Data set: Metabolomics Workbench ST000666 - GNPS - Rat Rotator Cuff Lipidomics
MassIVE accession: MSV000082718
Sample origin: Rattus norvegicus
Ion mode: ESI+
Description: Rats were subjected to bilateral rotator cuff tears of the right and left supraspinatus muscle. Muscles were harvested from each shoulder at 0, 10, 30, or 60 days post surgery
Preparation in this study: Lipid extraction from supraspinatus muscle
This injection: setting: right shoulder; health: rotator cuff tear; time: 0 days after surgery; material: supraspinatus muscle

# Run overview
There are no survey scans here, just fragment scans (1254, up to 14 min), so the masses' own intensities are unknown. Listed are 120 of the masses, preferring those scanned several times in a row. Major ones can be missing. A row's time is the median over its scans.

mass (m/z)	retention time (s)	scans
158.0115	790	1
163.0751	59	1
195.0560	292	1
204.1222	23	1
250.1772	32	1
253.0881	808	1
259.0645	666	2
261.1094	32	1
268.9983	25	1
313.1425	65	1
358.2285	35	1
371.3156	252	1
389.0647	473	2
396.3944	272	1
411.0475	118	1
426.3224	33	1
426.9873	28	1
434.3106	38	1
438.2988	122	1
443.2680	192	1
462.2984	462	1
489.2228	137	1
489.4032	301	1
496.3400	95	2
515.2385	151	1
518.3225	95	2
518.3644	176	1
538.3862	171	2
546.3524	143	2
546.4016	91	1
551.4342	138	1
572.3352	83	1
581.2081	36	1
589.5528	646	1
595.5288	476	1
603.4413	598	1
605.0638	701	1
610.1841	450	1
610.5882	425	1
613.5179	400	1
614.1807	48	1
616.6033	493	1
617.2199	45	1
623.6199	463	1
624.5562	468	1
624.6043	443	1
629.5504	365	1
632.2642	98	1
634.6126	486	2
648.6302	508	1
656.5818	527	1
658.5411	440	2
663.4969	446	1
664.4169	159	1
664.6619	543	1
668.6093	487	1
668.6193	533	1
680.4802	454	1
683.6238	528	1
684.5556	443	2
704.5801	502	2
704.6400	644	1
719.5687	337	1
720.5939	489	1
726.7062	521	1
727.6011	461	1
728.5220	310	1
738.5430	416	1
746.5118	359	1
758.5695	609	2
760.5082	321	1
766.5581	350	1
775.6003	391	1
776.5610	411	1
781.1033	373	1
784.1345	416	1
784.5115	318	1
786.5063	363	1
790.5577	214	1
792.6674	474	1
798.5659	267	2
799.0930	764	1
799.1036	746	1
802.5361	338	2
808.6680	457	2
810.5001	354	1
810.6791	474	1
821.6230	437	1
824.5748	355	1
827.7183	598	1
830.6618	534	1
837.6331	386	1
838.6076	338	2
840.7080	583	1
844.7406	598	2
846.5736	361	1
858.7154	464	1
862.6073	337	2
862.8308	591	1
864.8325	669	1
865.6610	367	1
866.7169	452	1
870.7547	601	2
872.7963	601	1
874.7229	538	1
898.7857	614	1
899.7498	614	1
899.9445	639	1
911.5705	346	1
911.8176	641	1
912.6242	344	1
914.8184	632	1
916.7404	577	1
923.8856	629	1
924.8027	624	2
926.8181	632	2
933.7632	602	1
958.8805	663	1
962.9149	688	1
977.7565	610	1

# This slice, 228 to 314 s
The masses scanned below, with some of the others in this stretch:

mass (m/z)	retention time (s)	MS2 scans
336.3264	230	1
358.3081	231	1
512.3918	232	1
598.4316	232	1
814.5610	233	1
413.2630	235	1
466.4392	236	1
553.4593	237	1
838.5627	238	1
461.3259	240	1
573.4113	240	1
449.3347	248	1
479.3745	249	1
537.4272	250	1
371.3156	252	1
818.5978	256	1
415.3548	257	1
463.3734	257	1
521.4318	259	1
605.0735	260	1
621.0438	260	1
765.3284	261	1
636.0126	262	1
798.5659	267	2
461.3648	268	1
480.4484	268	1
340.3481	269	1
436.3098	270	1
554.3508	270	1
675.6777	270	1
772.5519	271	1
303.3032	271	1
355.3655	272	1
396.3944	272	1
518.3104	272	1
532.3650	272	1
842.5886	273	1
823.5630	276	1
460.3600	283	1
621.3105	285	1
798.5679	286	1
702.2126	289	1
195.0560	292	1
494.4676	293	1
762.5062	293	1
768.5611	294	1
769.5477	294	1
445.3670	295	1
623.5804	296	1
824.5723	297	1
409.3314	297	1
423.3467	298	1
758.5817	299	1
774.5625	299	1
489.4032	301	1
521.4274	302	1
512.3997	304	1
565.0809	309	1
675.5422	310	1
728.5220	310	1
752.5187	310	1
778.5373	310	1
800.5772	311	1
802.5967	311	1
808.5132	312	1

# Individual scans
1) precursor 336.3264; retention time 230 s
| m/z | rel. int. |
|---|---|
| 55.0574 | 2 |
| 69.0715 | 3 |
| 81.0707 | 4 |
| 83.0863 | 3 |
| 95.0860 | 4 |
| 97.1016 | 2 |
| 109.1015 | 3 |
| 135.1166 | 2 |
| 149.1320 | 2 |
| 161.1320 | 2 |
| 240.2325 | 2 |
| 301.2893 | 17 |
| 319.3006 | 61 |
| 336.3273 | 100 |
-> Ion formula C22H42NO+; adduct and structure open.
Peak assignments:
81.0707: C6H9+
83.0863: C6H11+
95.0860: C7H11+
97.1016: C7H13+
109.1015: C8H13+
301.2893: C22H37+
319.3006: C22H39O+
336.3273: C22H42NO+ (precursor)

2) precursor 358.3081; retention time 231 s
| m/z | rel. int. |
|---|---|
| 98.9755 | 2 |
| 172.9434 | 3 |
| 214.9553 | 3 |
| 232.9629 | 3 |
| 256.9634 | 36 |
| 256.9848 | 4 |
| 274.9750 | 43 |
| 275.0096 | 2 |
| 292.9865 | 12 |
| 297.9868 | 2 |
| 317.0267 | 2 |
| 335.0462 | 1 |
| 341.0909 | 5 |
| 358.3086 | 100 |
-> Ion formula C22H41NNaO+; adduct and structure open. Another ion of the same compound would help confirm this.

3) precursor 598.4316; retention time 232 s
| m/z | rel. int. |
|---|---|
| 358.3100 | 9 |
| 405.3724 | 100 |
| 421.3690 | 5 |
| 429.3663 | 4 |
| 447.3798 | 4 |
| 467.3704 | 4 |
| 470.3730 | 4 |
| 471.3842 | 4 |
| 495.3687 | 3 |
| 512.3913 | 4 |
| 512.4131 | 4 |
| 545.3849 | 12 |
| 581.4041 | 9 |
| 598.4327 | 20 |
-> Ion C33H60NO8+, likely [M+NH4]+ of C33H56O8; structure open.
Peak assignments:
358.3100: C24H40NO+
405.3724: C27H49O2+
421.3690: C27H49O3+
545.3849: C33H53O6+
581.4041: C33H57O8+
598.4327: C33H60NO8+ (precursor)
Possible structures for C33H56O8 [M+NH4]+ (probability):
0.21 CCCCCCCCCCCCCCCCCCCCCc1cc(O)cc(OC2OC(C(=O)O)C(O)C(O)C2O)c1 (in silico)
0.79 none of these

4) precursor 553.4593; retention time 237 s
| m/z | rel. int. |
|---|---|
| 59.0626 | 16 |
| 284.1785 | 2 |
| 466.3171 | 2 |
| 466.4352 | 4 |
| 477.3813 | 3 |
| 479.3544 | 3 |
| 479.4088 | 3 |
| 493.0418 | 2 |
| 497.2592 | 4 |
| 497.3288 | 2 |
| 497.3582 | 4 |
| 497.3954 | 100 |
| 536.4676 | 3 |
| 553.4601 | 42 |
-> Candidate ion formulas, none certain: C32H61N2O5+ 0.08. Mass differences fit C4H8 to 497.3954.

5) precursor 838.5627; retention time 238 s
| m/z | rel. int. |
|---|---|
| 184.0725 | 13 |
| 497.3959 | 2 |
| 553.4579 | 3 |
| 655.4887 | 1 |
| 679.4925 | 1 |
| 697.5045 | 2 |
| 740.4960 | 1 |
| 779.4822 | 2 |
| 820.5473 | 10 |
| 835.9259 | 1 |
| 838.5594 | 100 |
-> Ion C46H81NO10P+, likely [M+H]+ of C46H80NO10P; structure open. Class: Glycerophospholipids.
Peak assignments:
184.0725: C5H15NO4P+
779.4822: C43H72O10P+
820.5473: C46H79NO9P+
838.5594: C46H81NO10P+ (precursor)

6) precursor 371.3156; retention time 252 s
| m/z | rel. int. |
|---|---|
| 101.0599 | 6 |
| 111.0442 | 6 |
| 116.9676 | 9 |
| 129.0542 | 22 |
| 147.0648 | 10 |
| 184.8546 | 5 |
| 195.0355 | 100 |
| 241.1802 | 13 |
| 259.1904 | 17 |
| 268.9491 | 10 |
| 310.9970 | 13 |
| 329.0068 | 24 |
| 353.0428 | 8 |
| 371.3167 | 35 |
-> Ion formula C22H43O4+; adduct and structure open. This scan alone may not settle the call.

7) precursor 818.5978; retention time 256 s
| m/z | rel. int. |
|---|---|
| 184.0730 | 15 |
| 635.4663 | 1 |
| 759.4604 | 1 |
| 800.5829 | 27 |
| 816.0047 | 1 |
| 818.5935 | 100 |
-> A weak lead: PC 36:2;O2, C44H84NO10P, [M+H]+.
Peak assignments:
184.0730: C5H15NO4P+
635.4663: C34H68O8P+
800.5829: C44H83NO9P+
818.5935: C44H85NO10P+ (precursor)

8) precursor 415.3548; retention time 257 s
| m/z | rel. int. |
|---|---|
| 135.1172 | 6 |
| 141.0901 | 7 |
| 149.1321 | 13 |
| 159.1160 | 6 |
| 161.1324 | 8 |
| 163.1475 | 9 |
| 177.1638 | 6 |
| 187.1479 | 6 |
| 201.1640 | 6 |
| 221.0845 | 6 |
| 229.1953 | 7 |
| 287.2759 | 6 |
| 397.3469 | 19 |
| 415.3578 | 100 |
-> Ion formula C28H47O2+; adduct and structure open.
Peak assignments:
135.1172: C10H15+
141.0901: C8H13O2+
149.1321: C11H17+
159.1160: C12H15+
161.1324: C12H17+
163.1475: C12H19+
177.1638: C13H21+
187.1479: C14H19+
201.1640: C15H21+
229.1953: C17H25+
397.3469: C28H45O+
415.3578: C28H47O2+ (precursor)

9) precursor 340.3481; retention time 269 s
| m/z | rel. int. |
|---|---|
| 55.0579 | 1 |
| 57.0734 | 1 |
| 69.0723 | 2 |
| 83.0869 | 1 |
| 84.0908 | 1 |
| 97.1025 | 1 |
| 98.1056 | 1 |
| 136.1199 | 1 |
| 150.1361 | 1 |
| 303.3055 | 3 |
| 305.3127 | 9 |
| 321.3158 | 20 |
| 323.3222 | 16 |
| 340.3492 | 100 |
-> Mass differences fit NH3 to 323.3222.

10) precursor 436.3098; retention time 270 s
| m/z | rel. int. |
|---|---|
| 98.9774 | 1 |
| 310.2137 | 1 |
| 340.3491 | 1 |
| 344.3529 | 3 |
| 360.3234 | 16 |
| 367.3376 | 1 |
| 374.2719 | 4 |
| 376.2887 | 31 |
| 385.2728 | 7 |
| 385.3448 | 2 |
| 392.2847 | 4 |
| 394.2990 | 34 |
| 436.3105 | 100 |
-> Candidate ion formulas, none certain: C22H46NO5S+ 0.45. Mass differences fit C2H2O to 394.2990, C2H4O2 to 376.2887.

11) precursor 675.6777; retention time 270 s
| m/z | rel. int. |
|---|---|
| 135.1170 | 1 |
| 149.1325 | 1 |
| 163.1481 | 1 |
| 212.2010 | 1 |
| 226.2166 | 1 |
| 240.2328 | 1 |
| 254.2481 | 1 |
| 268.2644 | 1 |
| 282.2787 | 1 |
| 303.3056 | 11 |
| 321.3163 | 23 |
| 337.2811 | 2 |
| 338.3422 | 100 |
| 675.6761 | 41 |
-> Ion formula C44H87N2O2+; adduct and structure open. Class: Fatty Acyls.
Peak assignments:
303.3056: C22H39+
321.3163: C22H41O+
338.3422: C22H44NO+
675.6761: C44H87N2O2+ (precursor)

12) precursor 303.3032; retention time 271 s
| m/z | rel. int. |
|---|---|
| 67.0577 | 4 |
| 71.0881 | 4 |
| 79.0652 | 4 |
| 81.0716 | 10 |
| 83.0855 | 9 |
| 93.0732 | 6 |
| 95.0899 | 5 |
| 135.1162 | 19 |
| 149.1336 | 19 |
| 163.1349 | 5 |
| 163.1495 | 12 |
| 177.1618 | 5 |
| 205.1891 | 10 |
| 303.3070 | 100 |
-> Fragments with one fitting formula: 135.1162 C10H15+, 83.0855 C6H11+.

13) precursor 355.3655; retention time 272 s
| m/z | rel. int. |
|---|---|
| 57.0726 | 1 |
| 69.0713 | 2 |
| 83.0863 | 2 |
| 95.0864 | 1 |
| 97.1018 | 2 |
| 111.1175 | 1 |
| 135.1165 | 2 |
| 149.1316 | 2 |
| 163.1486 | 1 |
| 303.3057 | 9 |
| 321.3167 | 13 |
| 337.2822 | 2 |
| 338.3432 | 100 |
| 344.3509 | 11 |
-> Ion formula C22H47N2O+; adduct and structure open.
Peak assignments:
338.3432: C22H44NO+

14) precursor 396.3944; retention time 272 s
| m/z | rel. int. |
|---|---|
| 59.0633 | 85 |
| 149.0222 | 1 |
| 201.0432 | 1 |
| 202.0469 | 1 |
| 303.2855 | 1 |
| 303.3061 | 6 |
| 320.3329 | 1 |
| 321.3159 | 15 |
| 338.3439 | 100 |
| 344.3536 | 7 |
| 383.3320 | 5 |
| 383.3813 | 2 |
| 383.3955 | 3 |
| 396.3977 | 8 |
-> Ion formula C24H50N3O+; adduct and structure open. Another ion of the same compound would help confirm this.

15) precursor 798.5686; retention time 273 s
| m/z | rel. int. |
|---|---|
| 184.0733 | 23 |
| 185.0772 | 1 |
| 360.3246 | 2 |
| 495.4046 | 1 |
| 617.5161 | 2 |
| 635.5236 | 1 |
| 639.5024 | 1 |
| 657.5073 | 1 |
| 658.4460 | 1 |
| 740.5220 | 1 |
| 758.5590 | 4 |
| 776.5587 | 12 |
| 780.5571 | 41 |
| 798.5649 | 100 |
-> Likely the lipid PC 36:4;O (C44H80NO9P, [M+H]+).
Peak assignments:
184.0733: C5H15NO4P+
360.3246: C24H42NO+
780.5571: C44H79NO8P+
798.5649: C44H81NO9P+ (precursor)

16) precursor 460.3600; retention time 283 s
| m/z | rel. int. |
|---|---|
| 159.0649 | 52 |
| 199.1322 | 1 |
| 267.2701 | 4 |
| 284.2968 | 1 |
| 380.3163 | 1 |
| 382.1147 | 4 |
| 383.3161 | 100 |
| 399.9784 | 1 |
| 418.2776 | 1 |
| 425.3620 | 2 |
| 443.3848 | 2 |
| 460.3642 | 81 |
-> Best ion formula, uncertain: C25H50NO6+.
Peak assignments:
159.0649: C7H11O4+
383.3161: C23H43O4+
460.3642: C25H50NO6+ (precursor)

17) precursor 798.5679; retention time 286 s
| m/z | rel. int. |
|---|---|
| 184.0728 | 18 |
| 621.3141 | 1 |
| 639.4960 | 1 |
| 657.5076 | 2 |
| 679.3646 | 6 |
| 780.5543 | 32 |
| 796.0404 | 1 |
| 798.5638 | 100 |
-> A weak lead: PC 36:4;O, C44H80NO9P, [M+H]+. This scan alone may not settle the call.
Peak assignments:
184.0728: C5H15NO4P+
780.5543: C44H79NO8P+
798.5638: C44H81NO9P+ (precursor)

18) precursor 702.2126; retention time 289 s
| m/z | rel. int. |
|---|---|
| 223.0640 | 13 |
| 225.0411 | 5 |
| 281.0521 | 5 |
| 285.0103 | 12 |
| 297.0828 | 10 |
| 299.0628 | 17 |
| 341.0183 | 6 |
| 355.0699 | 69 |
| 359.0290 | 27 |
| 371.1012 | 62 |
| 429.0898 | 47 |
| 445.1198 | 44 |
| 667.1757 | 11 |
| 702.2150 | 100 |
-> Likely siloxane background ion.

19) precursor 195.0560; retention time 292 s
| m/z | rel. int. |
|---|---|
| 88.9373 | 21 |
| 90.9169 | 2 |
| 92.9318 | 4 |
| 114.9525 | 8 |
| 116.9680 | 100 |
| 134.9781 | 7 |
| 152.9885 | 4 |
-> Likely inorganic or metal-containing ion.

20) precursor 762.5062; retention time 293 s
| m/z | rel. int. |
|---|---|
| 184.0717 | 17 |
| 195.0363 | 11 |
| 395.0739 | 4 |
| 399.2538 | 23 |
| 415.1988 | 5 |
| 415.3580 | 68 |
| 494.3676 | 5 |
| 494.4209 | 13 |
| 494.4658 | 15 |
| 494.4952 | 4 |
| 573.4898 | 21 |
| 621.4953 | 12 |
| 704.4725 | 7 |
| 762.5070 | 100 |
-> Best ion formula, uncertain: C43H73NO8P+. Class: Glycerophospholipids.
Peak assignments:
399.2538: C25H35O4+
415.3580: C28H47O2+
494.4209: C30H56NO4+
494.4952: C32H64NO2+
762.5070: C43H73NO8P+ (precursor)

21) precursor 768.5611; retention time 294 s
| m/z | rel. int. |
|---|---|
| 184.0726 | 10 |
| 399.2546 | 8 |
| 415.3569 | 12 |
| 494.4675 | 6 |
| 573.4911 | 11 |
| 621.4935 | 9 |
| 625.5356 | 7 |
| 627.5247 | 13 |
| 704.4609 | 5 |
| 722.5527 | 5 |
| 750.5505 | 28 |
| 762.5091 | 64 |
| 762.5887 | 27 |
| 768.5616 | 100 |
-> Best ion formula, uncertain: C43H78NO10+.
Peak assignments:
399.2546: C25H35O4+
415.3569: C28H47O2+
621.4935: C34H69O9+
625.5356: C38H73O6+
627.5247: C40H69NO4+•
722.5527: C42H76NO8+
750.5505: C43H76NO9+
768.5616: C43H78NO10+ (precursor)

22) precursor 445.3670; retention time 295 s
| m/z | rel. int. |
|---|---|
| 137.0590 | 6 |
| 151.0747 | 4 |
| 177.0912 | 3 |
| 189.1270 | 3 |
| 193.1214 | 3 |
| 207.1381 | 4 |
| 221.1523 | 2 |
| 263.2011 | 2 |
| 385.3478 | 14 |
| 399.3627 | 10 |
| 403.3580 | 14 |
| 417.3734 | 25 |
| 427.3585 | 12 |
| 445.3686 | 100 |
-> Ion formula C29H49O3+; adduct and structure open.
Peak assignments:
137.0590: C8H9O2+
151.0747: C9H11O2+
177.0912: C11H13O2+
189.1270: C13H17O+
193.1214: C12H17O2+
207.1381: C13H19O2+
221.1523: C14H21O2+
263.2011: C17H27O2+
385.3478: C27H45O+
399.3627: C28H47O+
403.3580: C27H47O2+
417.3734: C28H49O2+
427.3585: C29H47O2+
445.3686: C29H49O3+ (precursor)

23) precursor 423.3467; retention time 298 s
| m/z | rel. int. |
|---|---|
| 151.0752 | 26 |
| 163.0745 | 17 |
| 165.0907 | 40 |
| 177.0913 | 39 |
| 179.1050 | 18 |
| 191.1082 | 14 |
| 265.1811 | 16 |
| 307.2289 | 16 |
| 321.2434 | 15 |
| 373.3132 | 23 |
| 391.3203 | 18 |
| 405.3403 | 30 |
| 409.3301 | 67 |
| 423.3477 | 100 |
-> Best ion formula, uncertain: C26H47O4+.
Peak assignments:
151.0752: C9H11O2+
163.0745: C10H11O2+
165.0907: C10H13O2+
177.0913: C11H13O2+
265.1811: C16H25O3+
321.2434: C20H33O3+
391.3203: C25H43O3+
409.3301: C25H45O4+
423.3477: C26H47O4+ (precursor)

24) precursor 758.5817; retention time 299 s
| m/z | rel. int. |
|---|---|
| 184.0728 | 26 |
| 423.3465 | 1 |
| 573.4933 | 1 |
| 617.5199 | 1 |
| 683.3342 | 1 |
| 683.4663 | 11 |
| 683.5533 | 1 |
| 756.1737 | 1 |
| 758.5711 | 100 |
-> A weak lead: SM 36:4;O3, C41H77N2O7P, [M+NH4]+.
Peak assignments:
184.0728: C5H15NO4P+
423.3465: C26H47O4+
758.5711: C41H81N3O7P+ (precursor)

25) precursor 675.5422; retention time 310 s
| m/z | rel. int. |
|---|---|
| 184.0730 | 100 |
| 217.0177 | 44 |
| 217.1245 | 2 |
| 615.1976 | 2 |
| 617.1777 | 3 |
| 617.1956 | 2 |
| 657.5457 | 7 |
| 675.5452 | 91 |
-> Lipid: SM 32:1;O2 (C37H75N2O6P, [M+H]+).
Peak assignments:
184.0730: C5H15NO4P+
675.5452: C37H76N2O6P+ (precursor)

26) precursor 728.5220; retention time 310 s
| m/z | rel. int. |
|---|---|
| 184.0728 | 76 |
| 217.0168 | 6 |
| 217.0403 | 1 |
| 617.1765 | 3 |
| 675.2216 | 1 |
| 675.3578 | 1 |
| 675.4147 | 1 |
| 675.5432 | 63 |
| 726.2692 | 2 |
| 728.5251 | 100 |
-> [M+H]+ of PC 32:3, C40H74NO8P (rule-based lipid annotation). Sum composition; the individual chains are not resolved.
Peak assignments:
184.0728: C5H15NO4P+
728.5251: C40H75NO8P+ (precursor)

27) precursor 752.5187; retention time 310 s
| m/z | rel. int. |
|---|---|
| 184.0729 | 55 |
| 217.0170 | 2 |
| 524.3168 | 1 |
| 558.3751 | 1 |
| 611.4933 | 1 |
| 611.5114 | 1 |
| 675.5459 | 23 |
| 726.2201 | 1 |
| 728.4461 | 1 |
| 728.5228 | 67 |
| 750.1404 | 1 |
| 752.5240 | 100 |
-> phosphatidylcholine; PC 34:5; C42H74NO8P; [M+H]+. Sum composition; the individual chains are not resolved.
Peak assignments:
184.0729: C5H15NO4P+
752.5240: C42H75NO8P+ (precursor)

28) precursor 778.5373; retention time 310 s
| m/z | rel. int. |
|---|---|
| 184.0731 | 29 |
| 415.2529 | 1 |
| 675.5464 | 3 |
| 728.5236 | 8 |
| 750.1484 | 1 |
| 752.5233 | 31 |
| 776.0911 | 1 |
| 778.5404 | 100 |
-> PC 36:6, C44H76NO8P, [M+H]+; phosphatidylcholine by its class-specific fragments.
Peak assignments:
184.0731: C5H15NO4P+
675.5464: C42H76O4P+
728.5236: C40H75NO8P+
752.5233: C42H75NO8P+
778.5404: C44H77NO8P+ (precursor)

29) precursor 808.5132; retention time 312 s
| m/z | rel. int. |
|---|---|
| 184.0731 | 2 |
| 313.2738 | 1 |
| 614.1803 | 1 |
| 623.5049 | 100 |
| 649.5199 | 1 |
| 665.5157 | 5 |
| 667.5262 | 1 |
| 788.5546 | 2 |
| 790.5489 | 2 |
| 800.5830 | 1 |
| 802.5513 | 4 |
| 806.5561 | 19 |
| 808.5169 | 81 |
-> Fragments are those of a phosphatidylserine. Mass fits PS 38:6, C44H74NO10P, as [M+H]+. Sum composition; the individual chains are not resolved.

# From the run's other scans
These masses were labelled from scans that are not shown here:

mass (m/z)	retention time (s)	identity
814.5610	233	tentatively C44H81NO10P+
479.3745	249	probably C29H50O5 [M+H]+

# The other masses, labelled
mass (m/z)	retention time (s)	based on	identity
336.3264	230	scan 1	C22H42NO+
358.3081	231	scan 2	probably C22H41NNaO+
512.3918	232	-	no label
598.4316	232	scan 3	probably C33H56O8 [M+NH4]+
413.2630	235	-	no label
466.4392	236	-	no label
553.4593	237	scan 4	no label
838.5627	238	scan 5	probably C46H80NO10P [M+H]+
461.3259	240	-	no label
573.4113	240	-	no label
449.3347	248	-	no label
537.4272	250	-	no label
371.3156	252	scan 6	probably C22H43O4+
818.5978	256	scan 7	tentatively PC 36:2;O2, C44H84NO10P [M+H]+
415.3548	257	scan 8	C28H47O2+
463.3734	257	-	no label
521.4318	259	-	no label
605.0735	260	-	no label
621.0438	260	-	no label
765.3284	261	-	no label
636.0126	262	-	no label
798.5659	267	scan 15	likely PC 36:4;O, C44H80NO9P [M+H]+
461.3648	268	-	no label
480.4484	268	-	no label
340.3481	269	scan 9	no label
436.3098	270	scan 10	no label
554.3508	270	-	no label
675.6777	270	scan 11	C44H87N2O2+
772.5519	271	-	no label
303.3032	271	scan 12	no label
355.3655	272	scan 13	C22H47N2O+
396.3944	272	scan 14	probably C24H50N3O+
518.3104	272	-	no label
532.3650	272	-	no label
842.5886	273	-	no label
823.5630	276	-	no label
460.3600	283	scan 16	tentatively C25H50NO6+
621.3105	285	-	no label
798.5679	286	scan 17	tentatively PC 36:4;O, C44H80NO9P [M+H]+
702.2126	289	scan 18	probably a siloxane background ion
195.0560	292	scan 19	probably an inorganic or metal-containing ion
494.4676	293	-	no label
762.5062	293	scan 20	tentatively C43H73NO8P+
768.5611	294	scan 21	tentatively C43H78NO10+
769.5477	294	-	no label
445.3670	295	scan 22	C29H49O3+
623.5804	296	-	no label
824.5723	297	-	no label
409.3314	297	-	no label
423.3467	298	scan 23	tentatively C26H47O4+
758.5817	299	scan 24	tentatively SM 36:4;O3, C41H77N2O7P [M+NH4]+
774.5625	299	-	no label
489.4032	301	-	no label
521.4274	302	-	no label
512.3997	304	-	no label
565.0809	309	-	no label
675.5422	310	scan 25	SM 32:1;O2, C37H75N2O6P [M+H]+
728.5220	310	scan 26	PC 32:3, C40H74NO8P [M+H]+
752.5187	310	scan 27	PC 34:5, C42H74NO8P [M+H]+
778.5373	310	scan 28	PC 36:6, C44H76NO8P [M+H]+
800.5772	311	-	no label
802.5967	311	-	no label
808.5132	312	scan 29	PS 38:6, C44H74NO10P [M+H]+